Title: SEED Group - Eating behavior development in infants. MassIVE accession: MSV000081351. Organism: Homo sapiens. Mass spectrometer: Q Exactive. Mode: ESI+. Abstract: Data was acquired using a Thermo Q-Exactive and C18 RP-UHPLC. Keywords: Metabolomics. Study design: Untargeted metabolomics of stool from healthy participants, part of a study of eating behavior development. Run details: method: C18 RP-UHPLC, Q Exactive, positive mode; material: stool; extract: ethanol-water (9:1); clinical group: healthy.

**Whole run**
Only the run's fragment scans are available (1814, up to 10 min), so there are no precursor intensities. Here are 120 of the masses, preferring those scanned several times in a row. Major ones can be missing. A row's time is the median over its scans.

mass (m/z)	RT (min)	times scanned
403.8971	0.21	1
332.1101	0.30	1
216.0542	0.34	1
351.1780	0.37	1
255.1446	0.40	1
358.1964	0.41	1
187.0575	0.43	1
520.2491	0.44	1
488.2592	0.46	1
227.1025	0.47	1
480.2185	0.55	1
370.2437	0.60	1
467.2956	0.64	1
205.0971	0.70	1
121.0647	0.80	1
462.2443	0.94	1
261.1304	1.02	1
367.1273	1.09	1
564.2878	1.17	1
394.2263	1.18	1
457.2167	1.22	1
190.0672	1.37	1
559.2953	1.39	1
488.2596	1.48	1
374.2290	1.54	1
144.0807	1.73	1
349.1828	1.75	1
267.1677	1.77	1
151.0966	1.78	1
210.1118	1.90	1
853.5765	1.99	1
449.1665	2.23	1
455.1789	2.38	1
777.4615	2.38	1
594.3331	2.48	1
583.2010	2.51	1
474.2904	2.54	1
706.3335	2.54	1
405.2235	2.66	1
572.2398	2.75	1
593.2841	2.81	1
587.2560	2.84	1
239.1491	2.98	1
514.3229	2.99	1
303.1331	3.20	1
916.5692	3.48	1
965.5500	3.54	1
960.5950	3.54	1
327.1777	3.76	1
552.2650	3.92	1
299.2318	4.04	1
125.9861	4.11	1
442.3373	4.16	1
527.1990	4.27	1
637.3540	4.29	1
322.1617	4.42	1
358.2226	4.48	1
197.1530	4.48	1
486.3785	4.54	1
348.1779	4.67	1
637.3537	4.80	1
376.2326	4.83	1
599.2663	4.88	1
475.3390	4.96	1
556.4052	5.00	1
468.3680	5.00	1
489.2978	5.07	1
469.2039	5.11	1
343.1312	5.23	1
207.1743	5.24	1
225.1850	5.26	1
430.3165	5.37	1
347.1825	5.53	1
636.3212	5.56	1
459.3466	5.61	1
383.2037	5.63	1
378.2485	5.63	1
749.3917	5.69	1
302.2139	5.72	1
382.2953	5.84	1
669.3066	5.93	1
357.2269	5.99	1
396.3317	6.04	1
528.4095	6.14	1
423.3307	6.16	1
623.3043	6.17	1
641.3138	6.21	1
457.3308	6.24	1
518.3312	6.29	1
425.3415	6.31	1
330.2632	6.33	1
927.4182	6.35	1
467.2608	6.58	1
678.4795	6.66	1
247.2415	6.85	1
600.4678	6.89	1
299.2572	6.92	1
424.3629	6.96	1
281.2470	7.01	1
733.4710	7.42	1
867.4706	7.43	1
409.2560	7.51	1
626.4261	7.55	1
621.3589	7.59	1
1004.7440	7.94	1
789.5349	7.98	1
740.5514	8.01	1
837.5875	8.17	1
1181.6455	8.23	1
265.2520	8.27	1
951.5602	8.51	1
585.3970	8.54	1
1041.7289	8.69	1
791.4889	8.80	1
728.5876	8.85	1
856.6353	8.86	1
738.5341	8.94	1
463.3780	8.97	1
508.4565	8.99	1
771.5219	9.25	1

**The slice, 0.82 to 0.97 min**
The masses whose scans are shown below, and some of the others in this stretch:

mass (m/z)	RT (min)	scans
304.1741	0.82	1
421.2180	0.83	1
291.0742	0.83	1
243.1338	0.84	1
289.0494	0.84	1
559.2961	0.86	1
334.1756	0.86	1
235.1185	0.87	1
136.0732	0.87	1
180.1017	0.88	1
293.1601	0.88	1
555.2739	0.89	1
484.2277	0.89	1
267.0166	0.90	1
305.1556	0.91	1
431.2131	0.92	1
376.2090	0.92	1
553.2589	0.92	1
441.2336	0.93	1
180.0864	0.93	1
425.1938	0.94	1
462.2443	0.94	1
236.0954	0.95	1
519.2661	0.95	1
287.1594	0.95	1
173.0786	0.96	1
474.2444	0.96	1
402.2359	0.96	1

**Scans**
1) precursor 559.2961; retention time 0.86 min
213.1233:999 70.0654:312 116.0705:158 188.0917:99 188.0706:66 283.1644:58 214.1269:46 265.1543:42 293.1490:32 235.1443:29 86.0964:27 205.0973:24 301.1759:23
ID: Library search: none. Candidate ion formulas, none certain: C25H43N4O10+, score 0.09. By mass alone: 116.0705 C5H10NO2+, 70.0654 C4H8N+. Often a marker: 70.0654 (proline immonium); isomers are possible.

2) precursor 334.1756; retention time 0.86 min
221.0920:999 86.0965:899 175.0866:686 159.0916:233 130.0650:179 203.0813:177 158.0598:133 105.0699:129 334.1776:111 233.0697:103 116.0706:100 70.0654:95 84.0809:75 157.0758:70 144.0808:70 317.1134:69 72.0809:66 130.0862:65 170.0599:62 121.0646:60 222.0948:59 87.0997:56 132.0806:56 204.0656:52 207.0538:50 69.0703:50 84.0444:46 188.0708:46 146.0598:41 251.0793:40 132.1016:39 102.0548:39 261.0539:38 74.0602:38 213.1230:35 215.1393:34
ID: Ion C17H24N3O4+, likely [M+H]+ of C17H23N3O4; structure open. This scan alone may not settle the call. Confidence 0.77.

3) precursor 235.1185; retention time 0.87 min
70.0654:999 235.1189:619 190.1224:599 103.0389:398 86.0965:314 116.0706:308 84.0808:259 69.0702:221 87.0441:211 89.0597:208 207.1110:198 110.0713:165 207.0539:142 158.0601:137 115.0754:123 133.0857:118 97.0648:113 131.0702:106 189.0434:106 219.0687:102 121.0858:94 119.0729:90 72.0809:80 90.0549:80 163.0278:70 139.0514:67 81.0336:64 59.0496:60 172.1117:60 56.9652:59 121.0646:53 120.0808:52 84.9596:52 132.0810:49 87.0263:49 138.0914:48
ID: Fragment formulas: 116.0706 C5H10NO2+, 86.0965 C5H12N+, 84.0808 C5H10N+, 70.0654 C4H8N+. Best ion formula, uncertain: C11H15N4O2+. Confidence 0.66.
Chance of each structure for C11H14N4O2 [M+H]+: Cyclo(his-pro), O=C1C(Cc2cnc[nH]2)N=C(O)C2CCCN12 0.22; something else 0.78

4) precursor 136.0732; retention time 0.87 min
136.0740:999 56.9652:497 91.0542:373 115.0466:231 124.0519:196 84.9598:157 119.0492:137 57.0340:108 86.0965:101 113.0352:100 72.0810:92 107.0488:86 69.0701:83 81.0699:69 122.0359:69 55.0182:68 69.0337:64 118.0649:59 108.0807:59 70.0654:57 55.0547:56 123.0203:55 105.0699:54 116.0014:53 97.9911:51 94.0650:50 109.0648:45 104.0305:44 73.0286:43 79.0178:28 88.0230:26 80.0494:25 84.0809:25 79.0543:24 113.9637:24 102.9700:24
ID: Ion formula C6H11NNaO+; adduct and structure open. This ion alone may not settle the call.

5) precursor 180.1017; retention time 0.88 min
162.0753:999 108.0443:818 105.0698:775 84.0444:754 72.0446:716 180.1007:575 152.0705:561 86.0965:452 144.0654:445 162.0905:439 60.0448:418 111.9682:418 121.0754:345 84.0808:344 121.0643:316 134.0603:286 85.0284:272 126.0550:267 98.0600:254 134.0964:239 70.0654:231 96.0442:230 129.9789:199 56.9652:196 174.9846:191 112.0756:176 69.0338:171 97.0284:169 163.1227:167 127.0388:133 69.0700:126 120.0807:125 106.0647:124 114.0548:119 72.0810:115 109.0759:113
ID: Fragments: 108.0443 C6H6NO+, 105.0698 C8H9+, 84.0444 C4H6NO+, 72.0446 C3H6NO+. Ion C10H14NO2+, likely [M+H]+ of C10H13NO2; structure open. Confidence 0.70.

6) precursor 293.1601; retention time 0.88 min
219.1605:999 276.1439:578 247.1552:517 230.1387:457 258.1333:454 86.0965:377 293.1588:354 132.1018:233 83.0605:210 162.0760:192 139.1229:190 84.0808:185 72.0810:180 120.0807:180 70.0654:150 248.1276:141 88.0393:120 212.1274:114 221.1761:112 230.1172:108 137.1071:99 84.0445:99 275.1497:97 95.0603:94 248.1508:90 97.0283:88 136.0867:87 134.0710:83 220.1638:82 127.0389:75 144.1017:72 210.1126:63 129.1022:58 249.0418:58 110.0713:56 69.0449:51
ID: Best ion formula, uncertain: C14H21N4O3+. Confidence 0.87. Likely class: Carboxylic acids and derivatives. This scan alone may not settle the call.

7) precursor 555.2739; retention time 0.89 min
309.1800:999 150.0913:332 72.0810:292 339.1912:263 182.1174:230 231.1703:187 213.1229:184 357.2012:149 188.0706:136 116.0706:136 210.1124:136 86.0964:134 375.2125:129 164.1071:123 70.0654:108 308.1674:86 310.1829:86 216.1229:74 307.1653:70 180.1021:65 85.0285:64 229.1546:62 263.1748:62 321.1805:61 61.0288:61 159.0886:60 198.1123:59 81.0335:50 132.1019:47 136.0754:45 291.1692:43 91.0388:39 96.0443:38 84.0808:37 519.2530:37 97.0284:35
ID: Best ion formula, uncertain: C23H43N2O13+. This scan alone may not settle the call. Confidence 0.60.

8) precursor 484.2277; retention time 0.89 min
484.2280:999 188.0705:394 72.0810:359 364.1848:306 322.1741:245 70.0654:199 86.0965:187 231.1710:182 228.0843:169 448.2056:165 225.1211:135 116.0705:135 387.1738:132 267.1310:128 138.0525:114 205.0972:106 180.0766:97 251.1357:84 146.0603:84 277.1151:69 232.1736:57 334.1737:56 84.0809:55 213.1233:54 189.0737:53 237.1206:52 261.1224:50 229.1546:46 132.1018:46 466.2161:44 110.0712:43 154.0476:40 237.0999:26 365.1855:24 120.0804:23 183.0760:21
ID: Ion C20H35N3NaO9+, likely [M+Na]+ of C20H35N3O9; structure open. Confidence 0.79.
Chance of each structure for C20H35N3O9 [M+Na]+: CC(C)CC(NC(=O)C(C)NCC(=O)C(O)C(O)C(O)CO)C(=O)N1CCCC1C(=O)O (in silico) 0.11; something else 0.89

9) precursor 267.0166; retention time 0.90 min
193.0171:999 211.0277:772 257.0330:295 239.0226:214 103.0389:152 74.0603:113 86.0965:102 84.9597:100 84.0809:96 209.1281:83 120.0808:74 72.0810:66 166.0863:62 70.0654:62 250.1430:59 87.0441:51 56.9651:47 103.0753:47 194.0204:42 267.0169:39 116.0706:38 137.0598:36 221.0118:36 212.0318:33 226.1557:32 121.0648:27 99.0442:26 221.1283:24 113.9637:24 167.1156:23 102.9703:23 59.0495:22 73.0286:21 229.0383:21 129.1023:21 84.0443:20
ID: Reads as metal adduct ion. Confidence 0.89.

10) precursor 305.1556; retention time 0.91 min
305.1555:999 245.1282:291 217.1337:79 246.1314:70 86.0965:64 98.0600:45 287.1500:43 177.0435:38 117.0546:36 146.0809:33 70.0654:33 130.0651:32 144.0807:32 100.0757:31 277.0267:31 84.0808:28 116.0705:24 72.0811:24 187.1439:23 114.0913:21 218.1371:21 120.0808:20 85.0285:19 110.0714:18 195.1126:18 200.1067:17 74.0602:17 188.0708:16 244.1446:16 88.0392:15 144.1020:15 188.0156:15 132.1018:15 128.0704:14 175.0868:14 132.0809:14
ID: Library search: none. No formula scored well. By mass alone: 100.0757 C5H10NO+, 98.0600 C5H8NO+, 86.0965 C5H12N+, 84.0808 C5H10N+, 70.0654 C4H8N+. Often a marker: 86.0965 (leucine or isoleucine immonium); isomers are possible.

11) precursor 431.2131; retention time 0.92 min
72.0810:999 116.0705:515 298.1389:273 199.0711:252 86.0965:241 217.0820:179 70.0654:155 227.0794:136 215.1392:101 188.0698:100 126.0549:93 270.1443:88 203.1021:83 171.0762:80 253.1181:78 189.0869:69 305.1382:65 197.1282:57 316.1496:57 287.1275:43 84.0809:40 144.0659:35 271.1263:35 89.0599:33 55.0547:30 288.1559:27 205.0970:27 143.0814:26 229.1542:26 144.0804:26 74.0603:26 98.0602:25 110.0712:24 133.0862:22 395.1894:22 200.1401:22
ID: Ion C18H31N4O8+, likely [M+H]+ of C18H30N4O8; structure open. Confidence 0.77.

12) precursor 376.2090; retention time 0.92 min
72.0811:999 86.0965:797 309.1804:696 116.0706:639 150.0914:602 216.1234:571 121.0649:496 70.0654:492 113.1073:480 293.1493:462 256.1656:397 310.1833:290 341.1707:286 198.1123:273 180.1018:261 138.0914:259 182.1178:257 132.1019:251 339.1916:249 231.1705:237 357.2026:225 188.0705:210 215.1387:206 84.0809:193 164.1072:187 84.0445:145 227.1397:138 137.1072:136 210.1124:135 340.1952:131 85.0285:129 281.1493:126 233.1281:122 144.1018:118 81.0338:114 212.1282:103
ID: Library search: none. No formula scored well. By mass alone: 150.0914 C9H12NO+, 121.0649 C8H9O+, 116.0706 C5H10NO2+, 86.0965 C5H12N+, 72.0811 C4H10N+. Often a marker: 86.0965 (leucine or isoleucine immonium); isomers are possible.

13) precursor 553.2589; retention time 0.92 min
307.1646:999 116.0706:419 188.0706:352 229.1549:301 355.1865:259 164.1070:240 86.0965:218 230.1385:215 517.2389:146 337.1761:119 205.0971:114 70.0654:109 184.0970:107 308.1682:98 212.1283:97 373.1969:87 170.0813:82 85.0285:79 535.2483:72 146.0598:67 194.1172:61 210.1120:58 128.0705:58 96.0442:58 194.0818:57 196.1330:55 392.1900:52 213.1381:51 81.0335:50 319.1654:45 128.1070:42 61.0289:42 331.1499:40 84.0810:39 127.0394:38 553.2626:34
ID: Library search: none. No formula scored well. Mass differences fit 2 H2O to 517.2389, C12H20O10 to 229.1549. By mass alone: 170.0813 C8H12NO3+, 164.1070 C10H14NO+, 116.0706 C5H10NO2+, 86.0965 C5H12N+, 70.0654 C4H8N+. Often a marker: 86.0965 (leucine or isoleucine immonium); isomers are possible.

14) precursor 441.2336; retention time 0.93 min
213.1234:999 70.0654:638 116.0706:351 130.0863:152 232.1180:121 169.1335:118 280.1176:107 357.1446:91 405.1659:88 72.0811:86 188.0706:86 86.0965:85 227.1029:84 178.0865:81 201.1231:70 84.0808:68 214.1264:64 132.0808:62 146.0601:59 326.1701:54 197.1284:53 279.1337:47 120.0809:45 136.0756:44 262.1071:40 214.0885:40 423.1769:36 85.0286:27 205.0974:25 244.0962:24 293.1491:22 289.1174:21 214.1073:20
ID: Ion C20H33N4O7+, likely [M+H]+ of C20H32N4O7; structure open. Confidence 0.91.
Chance of each structure for C20H32N4O7 [M+H]+: CC(C)C(NC(=O)C1CCCN1)C(=O)NC(CCC(=O)O)C(=O)N1CCCC1C(=O)O (in silico) 0.11; something else 0.89

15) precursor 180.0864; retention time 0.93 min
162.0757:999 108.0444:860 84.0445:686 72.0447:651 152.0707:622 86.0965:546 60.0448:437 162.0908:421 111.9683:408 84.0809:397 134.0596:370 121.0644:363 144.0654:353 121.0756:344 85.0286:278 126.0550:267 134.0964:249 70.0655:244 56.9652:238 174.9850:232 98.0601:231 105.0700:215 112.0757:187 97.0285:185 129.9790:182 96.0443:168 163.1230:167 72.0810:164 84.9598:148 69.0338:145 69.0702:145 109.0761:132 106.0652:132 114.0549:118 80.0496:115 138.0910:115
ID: Ion formula C6H14NO5+; adduct and structure open. Confidence 1.00.
Chance of each structure for C6H13NO5 [M+H]+: Glucosamine, NC1C(O)OC(CO)C(O)C1O 0.26; 2-amino-3,4,5,6-tetrahydroxyhexanal, NC(C=O)C(O)C(O)C(O)CO 0.13; 3-amino-3-deoxy-glucopyranose, NC1C(O)C(O)OC(CO)C1O 0.08; Kanosamine, NC(C(O)C=O)C(O)C(O)CO 0.03; something else 0.50

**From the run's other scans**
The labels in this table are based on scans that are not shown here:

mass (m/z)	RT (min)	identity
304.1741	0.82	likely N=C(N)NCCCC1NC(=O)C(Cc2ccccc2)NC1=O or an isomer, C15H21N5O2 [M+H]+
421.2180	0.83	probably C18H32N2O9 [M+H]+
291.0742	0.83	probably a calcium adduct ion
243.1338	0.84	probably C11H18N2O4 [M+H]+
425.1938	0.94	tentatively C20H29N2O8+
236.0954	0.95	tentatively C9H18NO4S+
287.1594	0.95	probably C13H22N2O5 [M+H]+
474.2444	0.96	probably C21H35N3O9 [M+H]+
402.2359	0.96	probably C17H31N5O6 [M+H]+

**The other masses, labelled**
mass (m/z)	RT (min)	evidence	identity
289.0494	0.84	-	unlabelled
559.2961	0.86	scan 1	unlabelled
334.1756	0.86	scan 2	probably C17H23N3O4 [M+H]+
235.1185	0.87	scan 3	tentatively C11H15N4O2+
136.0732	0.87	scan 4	probably C6H11NNaO+
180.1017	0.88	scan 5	probably C10H13NO2 [M+H]+
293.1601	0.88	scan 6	tentatively C14H21N4O3+
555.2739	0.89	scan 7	tentatively C23H43N2O13+
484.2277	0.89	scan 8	probably C20H35N3O9 [M+Na]+
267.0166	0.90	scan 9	probably a metal adduct ion
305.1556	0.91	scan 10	unlabelled
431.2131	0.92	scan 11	probably C18H30N4O8 [M+H]+
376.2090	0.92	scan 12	unlabelled
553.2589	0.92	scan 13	unlabelled
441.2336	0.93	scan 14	probably C20H32N4O7 [M+H]+
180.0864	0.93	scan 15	C6H14NO5+
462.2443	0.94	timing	probably [M+H]+ of the molecule that gives 484.2277 (C20H35N3O9)
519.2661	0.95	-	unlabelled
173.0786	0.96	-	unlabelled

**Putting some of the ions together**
- At 0.89 min, 2 masses probably come from one molecule, C20H35N3O9: 484.2277 [M+Na]+ and 462.2443 [M+H]+.